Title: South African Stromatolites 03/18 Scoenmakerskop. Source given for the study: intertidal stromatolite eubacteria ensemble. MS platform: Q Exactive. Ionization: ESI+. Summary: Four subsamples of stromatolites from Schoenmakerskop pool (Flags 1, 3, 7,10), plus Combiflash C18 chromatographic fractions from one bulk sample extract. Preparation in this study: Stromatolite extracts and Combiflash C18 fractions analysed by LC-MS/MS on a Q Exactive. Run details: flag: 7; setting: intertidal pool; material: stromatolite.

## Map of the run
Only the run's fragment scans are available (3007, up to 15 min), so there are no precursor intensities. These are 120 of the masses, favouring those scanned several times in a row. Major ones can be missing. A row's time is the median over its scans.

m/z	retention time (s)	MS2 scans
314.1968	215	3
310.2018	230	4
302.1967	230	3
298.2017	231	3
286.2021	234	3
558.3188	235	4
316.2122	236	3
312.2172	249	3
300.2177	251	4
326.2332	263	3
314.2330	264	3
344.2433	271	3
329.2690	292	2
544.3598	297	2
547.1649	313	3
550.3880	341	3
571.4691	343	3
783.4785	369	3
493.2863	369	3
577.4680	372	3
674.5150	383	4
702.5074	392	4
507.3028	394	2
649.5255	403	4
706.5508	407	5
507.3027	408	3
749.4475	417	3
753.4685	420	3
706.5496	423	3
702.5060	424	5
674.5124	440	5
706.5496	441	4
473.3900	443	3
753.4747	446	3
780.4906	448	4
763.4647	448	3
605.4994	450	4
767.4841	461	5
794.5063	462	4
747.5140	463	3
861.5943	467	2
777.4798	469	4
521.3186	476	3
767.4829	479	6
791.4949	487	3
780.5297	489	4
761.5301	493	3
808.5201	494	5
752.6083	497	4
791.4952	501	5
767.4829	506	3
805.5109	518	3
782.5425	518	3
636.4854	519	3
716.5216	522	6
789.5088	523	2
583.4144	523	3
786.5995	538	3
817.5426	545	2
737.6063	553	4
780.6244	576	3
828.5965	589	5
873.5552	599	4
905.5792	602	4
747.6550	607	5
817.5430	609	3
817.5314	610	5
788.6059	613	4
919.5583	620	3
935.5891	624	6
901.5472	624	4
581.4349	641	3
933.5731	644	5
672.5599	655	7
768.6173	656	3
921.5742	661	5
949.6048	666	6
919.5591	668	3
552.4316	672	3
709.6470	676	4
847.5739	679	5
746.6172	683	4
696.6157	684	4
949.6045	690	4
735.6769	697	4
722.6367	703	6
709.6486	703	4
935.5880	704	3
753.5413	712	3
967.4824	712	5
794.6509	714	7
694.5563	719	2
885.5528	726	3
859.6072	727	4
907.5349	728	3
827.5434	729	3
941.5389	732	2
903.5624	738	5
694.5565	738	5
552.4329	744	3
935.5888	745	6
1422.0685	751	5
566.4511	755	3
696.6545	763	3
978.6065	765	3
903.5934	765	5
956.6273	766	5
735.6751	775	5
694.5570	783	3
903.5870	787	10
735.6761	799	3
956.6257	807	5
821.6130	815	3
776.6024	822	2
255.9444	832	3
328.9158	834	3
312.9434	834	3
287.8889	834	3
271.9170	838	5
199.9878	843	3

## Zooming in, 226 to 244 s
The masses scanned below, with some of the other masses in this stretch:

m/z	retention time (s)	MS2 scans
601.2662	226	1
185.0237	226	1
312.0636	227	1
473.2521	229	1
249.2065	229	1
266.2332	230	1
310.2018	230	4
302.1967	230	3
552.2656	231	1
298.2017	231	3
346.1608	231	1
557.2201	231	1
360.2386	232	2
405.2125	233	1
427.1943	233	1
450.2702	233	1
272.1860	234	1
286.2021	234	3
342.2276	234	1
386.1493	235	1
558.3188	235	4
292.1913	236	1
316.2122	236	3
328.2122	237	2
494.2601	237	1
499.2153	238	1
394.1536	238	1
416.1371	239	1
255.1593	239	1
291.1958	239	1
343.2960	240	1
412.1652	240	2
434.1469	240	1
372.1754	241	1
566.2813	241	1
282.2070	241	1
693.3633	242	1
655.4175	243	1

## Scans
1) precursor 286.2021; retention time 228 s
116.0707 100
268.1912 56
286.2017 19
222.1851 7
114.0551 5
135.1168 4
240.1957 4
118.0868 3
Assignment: Composition C15H28NO4+; not identified further.
Fragment ions: 114.0551: C5H8NO2+; 116.0707: C5H10NO2+; 135.1168: C10H15+; 222.1851: C14H24NO+; 268.1912: C15H26NO3+; 286.2017: C15H28NO4+ (precursor)

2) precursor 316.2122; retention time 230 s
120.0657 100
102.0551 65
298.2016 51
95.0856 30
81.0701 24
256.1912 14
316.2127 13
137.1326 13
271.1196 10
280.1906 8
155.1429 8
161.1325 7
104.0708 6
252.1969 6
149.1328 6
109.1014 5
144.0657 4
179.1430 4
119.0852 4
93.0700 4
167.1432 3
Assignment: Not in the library, but it fragments like FA 13:1 amide of threonine offset by +1.9793 = +O -CH2. Ion C16H30NO5+, neutral C16H29NO5. The formula is firmer than the structure.
Fragment ions: 81.0701: C6H9+; 93.0700: C7H9+; 95.0856: C7H11+; 102.0551: C4H8NO2+; 109.1014: C8H13+; 120.0657: C4H10NO3+; 179.1430: C12H19O+; 252.1969: C15H26NO2+; 298.2016: C16H28NO4+; 316.2127: C16H30NO5+ (precursor)

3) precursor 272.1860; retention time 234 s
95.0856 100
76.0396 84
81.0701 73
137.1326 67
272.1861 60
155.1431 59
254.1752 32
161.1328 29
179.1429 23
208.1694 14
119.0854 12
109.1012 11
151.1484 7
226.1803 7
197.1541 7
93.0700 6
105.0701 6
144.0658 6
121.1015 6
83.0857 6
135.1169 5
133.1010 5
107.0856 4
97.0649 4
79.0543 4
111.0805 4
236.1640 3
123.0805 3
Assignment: A weak lead: FA 12:1;O amide of glycine, C14H25NO4, [M+H]+.
Fragment ions: 76.0396: C2H6NO2+; 79.0543: C6H7+; 81.0701: C6H9+; 83.0857: C6H11+; 93.0700: C7H9+; 95.0856: C7H11+; 97.0649: C6H9O+; 105.0701: C8H9+; 107.0856: C8H11+; 109.1012: C8H13+; 119.0854: C9H11+; 121.1015: C9H13+; 133.1010: C10H13+; 135.1169: C10H15+; 137.1326: C10H17+; 144.0658: C6H10NO3+; 151.1484: C11H19+; 155.1431: C10H19O+; 161.1328: C12H17+; 179.1429: C12H19O+; 197.1541: C12H21O2+; 208.1694: C13H22NO+; 226.1803: C13H24NO2+; 254.1752: C14H24NO3+; 272.1861: C14H26NO4+ (precursor)

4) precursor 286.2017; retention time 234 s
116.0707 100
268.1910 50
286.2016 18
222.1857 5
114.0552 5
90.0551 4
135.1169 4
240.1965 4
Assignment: Composition C15H28NO4+; not identified further. Likely class: Carboxylic acids and derivatives.
Fragment ions: 114.0552: C5H8NO2+; 116.0707: C5H10NO2+; 222.1857: C14H24NO+; 268.1910: C15H26NO3+; 286.2016: C15H28NO4+ (precursor)

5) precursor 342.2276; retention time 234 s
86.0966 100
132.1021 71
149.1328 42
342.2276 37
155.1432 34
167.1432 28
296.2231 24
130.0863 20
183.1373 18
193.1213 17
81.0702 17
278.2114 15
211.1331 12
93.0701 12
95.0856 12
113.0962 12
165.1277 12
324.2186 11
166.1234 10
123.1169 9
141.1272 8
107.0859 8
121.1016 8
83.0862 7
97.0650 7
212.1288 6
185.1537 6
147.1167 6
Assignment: Composition C18H32NO5+; not identified further.
Fragment ions: 81.0702: C6H9+; 83.0862: C6H11+; 86.0966: C5H12N+; 93.0701: C7H9+; 95.0856: C7H11+; 97.0650: C6H9O+; 107.0859: C8H11+; 113.0962: C7H13O+; 121.1016: C9H13+; 123.1169: C9H15+; 130.0863: C6H12NO2+; 132.1021: C6H14NO2+; 141.1272: C9H17O+; 147.1167: C11H15+; 149.1328: C11H17+; 155.1432: C10H19O+; 165.1277: C11H17O+; 166.1234: C10H16NO+; 167.1432: C11H19O+; 183.1373: C11H19O2+; 185.1537: C11H21O2+; 211.1331: C12H19O3+; 212.1288: C11H18NO3+; 278.2114: C17H28NO2+; 296.2231: C17H30NO3+; 324.2186: C18H30NO4+; 342.2276: C18H32NO5+ (precursor)

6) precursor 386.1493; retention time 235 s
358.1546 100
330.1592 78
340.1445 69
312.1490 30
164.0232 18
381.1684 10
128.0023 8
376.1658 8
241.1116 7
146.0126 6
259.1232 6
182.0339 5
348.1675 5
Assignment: Likely metal adduct ion.

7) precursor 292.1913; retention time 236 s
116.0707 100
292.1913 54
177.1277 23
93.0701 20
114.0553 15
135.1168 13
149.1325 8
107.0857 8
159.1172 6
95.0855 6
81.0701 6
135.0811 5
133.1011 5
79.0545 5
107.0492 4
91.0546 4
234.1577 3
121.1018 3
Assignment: Composition C17H26NO3+; not identified further. Likely class: Carboxylic acids and derivatives.
Fragment ions: 79.0545: C6H7+; 81.0701: C6H9+; 93.0701: C7H9+; 95.0855: C7H11+; 107.0492: C7H7O+; 107.0857: C8H11+; 114.0553: C5H8NO2+; 116.0707: C5H10NO2+; 133.1011: C10H13+; 135.0811: C9H11O+; 135.1168: C10H15+; 149.1325: C11H17+; 159.1172: C12H15+; 177.1277: C12H17O+; 292.1913: C17H26NO3+ (precursor)

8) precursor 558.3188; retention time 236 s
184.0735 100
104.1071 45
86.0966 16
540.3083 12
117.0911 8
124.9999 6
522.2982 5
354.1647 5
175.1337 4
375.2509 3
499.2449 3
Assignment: A weak lead: LPC 20:5;O, C28H48NO8P, [M+H]+.
Fragment ions: 86.0966: C5H12N+; 104.1071: C5H14NO+; 117.0911: C6H13O2+; 124.9999: C2H6O4P+; 175.1337: C9H19O3+; 184.0735: C5H15NO4P+; 522.2982: C28H45NO6P+; 540.3083: C28H47NO7P+

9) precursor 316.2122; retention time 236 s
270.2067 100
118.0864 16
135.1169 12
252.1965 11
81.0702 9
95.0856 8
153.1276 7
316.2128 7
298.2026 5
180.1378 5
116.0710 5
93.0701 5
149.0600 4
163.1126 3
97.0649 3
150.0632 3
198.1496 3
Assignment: Ion C16H30NO5+, likely [M+H]+ of C16H29NO5; structure open.
Fragment ions: 81.0702: C6H9+; 93.0701: C7H9+; 95.0856: C7H11+; 116.0710: C5H10NO2+; 118.0864: C5H12NO2+; 135.1169: C10H15+; 149.0600: C9H9O2+; 153.1276: C10H17O+; 180.1378: C11H18NO+; 252.1965: C15H26NO2+; 270.2067: C15H28NO3+; 298.2026: C16H28NO4+; 316.2128: C16H30NO5+ (precursor)

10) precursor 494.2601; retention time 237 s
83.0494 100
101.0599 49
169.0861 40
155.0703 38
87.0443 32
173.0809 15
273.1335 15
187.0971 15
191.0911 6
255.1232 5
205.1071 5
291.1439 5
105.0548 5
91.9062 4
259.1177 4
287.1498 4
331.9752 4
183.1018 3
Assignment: Ion C22H40NO11+, likely [M+NH4]+ of C22H36O11; structure open. Likely class: Carboxylic acids and derivatives.
Fragment ions: 83.0494: C5H7O+; 87.0443: C4H7O2+; 101.0599: C5H9O2+; 105.0548: C4H9O3+; 155.0703: C8H11O3+; 169.0861: C9H13O3+; 173.0809: C8H13O4+; 187.0971: C9H15O4+; 191.0911: C8H15O5+; 205.1071: C9H17O5+; 255.1232: C13H19O5+; 273.1335: C13H21O6+; 291.1439: C13H23O7+

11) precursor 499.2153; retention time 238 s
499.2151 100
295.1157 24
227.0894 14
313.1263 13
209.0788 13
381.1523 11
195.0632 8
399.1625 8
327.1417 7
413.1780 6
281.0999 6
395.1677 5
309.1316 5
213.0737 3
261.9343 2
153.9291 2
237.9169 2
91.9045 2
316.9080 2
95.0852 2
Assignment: Elutes with scan 10, and the two masses fit one molecule, C22H36O11, as [M+NH4]+ there and [M+Na]+ here. That would make the ion C22H36NaO11+.
Fragment ions: 95.0852: C7H11+; 195.0632: C8H12NaO4+; 209.0788: C9H14NaO4+; 213.0737: C8H14NaO5+; 227.0894: C9H16NaO5+; 281.0999: C12H18NaO6+; 295.1157: C13H20NaO6+; 309.1316: C14H22NaO6+; 313.1263: C13H22NaO7+; 327.1417: C14H24NaO7+; 381.1523: C17H26NaO8+; 395.1677: C18H28NaO8+; 399.1625: C17H28NaO9+; 413.1780: C18H30NaO9+; 499.2151: C22H36NaO11+ (precursor)

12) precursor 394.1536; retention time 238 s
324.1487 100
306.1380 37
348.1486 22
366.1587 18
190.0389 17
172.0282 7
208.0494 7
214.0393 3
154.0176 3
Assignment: Likely metal adduct ion.

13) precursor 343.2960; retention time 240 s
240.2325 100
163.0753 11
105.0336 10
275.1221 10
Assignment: Composition C19H39N2O3+; not identified further. Likely class: Carboxylic acids and derivatives.
Fragment ions: 105.0336: C7H5O+; 163.0753: C10H11O2+; 240.2325: C15H30NO+

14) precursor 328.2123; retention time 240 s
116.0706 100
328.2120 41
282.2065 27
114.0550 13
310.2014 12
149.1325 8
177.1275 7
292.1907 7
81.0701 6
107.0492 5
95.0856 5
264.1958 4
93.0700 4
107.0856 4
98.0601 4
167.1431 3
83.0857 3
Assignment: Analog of 3-hydroxyundecanoyl proline (CCCCCCCCC(O)CC(=O)N1CCCC1C(=O)O); mass difference +27.9949, +CO. So [M+H]+ of C17H29NO5. The formula is firmer than the structure.
Fragment ions: 81.0701: C6H9+; 83.0857: C6H11+; 93.0700: C7H9+; 95.0856: C7H11+; 98.0601: C5H8NO+; 107.0492: C7H7O+; 107.0856: C8H11+; 114.0550: C5H8NO2+; 116.0706: C5H10NO2+; 149.1325: C11H17+; 167.1431: C11H19O+; 177.1275: C12H17O+; 264.1958: C16H26NO2+; 282.2065: C16H28NO3+; 310.2014: C17H28NO4+; 328.2120: C17H30NO5+ (precursor)

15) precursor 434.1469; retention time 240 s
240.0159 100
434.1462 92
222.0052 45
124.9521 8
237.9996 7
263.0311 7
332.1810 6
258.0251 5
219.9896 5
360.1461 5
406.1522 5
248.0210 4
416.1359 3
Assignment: Formula candidates: C22H28NO4S2+ 0.22.

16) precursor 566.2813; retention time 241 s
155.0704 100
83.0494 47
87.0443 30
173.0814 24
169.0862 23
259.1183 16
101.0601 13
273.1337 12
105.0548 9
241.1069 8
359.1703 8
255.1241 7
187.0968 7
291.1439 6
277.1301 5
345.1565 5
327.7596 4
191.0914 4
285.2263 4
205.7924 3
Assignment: Ion C25H44NO13+, likely [M+NH4]+ of C25H40O13; structure open. Likely class: Carboxylic acids and derivatives.
Fragment ions: 83.0494: C5H7O+; 87.0443: C4H7O2+; 101.0601: C5H9O2+; 105.0548: C4H9O3+; 155.0704: C8H11O3+; 169.0862: C9H13O3+; 173.0814: C8H13O4+; 187.0968: C9H15O4+; 241.1069: C12H17O5+; 259.1183: C12H19O6+; 273.1337: C13H21O6+; 291.1439: C13H23O7+; 359.1703: C17H27O8+

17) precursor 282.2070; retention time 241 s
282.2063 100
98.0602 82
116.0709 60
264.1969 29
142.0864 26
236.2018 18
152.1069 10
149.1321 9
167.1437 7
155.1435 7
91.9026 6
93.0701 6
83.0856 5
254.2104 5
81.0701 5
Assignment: Composition C16H28NO3+; not identified further.
Fragment ions: 81.0701: C6H9+; 83.0856: C6H11+; 93.0701: C7H9+; 98.0602: C5H8NO+; 116.0709: C5H10NO2+; 142.0864: C7H12NO2+; 149.1321: C11H17+; 152.1069: C9H14NO+; 155.1435: C10H19O+; 167.1437: C11H19O+; 236.2018: C15H26NO+; 264.1969: C16H26NO2+; 282.2063: C16H28NO3+ (precursor)

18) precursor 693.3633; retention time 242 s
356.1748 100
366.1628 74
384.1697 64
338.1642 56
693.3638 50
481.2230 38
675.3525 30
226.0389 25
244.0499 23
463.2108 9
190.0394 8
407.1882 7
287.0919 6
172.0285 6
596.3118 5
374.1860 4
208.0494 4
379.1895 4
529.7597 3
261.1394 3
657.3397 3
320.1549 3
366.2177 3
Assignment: Neutral losses: H2O to 675.3525. Formula candidates: C39H48F3N4O4+ 0.86; C39H50N4NaO6+ 0.10. If right, neutral C39H47F3N4O4, [M+H]+. Under C39H48F3N4O4+: fragments: 675.3525 C39H46F3N4O3+, 374.1860 C23H24N3O2+.

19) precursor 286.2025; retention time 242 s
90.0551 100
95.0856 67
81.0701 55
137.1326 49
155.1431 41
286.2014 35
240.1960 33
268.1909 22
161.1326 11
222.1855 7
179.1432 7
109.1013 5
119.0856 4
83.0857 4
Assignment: Composition C15H28NO4+; not identified further. Likely class: Carboxylic acids and derivatives.
Fragment ions: 81.0701: C6H9+; 90.0551: C3H8NO2+; 95.0856: C7H11+; 109.1013: C8H13+; 119.0856: C9H11+; 137.1326: C10H17+; 155.1431: C10H19O+; 161.1326: C12H17+; 179.1432: C12H19O+; 222.1855: C14H24NO+; 240.1960: C14H26NO2+; 268.1909: C15H26NO3+; 286.2014: C15H28NO4+ (precursor)

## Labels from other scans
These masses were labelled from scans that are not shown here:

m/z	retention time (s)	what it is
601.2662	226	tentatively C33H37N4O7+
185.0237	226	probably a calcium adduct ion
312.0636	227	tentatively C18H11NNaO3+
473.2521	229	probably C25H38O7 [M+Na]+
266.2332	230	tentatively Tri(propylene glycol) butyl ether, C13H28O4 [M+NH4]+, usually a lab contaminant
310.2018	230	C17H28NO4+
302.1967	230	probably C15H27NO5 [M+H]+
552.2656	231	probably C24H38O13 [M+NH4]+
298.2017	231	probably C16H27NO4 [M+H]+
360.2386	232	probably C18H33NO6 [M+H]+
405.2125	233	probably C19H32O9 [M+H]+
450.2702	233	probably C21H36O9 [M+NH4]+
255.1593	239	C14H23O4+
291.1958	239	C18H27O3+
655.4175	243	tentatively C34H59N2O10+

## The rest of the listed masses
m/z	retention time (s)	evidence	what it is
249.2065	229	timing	probably [M+H]+ of the molecule that gives 266.2332 (tentatively Tri(propylene glycol) butyl ether), usually a lab contaminant
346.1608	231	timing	probably [M+2Na-H]+ of the molecule that gives 302.1967 (C15H27NO5)
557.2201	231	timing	probably [M+Na]+ of the molecule that gives 552.2656 (C24H38O13)
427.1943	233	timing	probably [M+Na]+ of the molecule that gives 405.2125 (C19H32O9)
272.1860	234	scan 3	tentatively FA 12:1;O amide of glycine, C14H25NO4 [M+H]+
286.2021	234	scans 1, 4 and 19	C15H28NO4+
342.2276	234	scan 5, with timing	probably [M+H-H2O]+ of the molecule that gives 360.2386 (C18H33NO6)
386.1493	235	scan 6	probably a metal adduct ion
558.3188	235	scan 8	tentatively LPC 20:5;O, C28H48NO8P [M+H]+
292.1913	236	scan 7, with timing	probably [M+H-2H2O]+ of the molecule that gives 328.2122 (C17H29NO5)
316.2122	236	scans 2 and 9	probably C16H29NO5 [M+H]+
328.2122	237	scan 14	probably C17H29NO5 [M+H]+
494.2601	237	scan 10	probably C22H36O11 [M+NH4]+
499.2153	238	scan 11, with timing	probably [M+Na]+ of the molecule that gives 494.2601 (C22H36O11)
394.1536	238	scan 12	probably a metal adduct ion
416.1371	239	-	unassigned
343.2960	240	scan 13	C19H39N2O3+
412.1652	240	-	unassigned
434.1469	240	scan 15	unassigned
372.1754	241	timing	probably [M+2Na-H]+ of the molecule that gives 328.2122 (C17H29NO5)
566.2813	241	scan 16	probably C25H40O13 [M+NH4]+
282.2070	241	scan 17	C16H28NO3+
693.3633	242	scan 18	unassigned

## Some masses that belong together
- At 230 s, 2 masses probably come from one molecule, tentatively Tri(propylene glycol) butyl ether (C13H28O4), usually a lab contaminant: 266.2332 [M+NH4]+ and 249.2065 [M+H]+.
- At 230 s, 2 masses probably come from one molecule, C15H27NO5: 302.1967 [M+H]+ and 346.1608 [M+2Na-H]+.
- At 231 s, 2 masses probably come from one molecule, C24H38O13: 552.2656 [M+NH4]+ and 557.2201 [M+Na]+.
- At 232 s, 2 masses probably come from one molecule, C18H33NO6: 360.2386 [M+H]+ and 342.2276 [M+H-H2O]+.
- At 233 s, 2 masses probably come from one molecule, C19H32O9: 405.2125 [M+H]+ and 427.1943 [M+Na]+.
- At 237 s, 3 masses probably come from one molecule, C17H29NO5: 328.2122 [M+H]+, 292.1913 [M+H-2H2O]+ and 372.1754 [M+2Na-H]+.
- At 237 s, 2 masses probably come from one molecule, C22H36O11: 494.2601 [M+NH4]+ and 499.2153 [M+Na]+.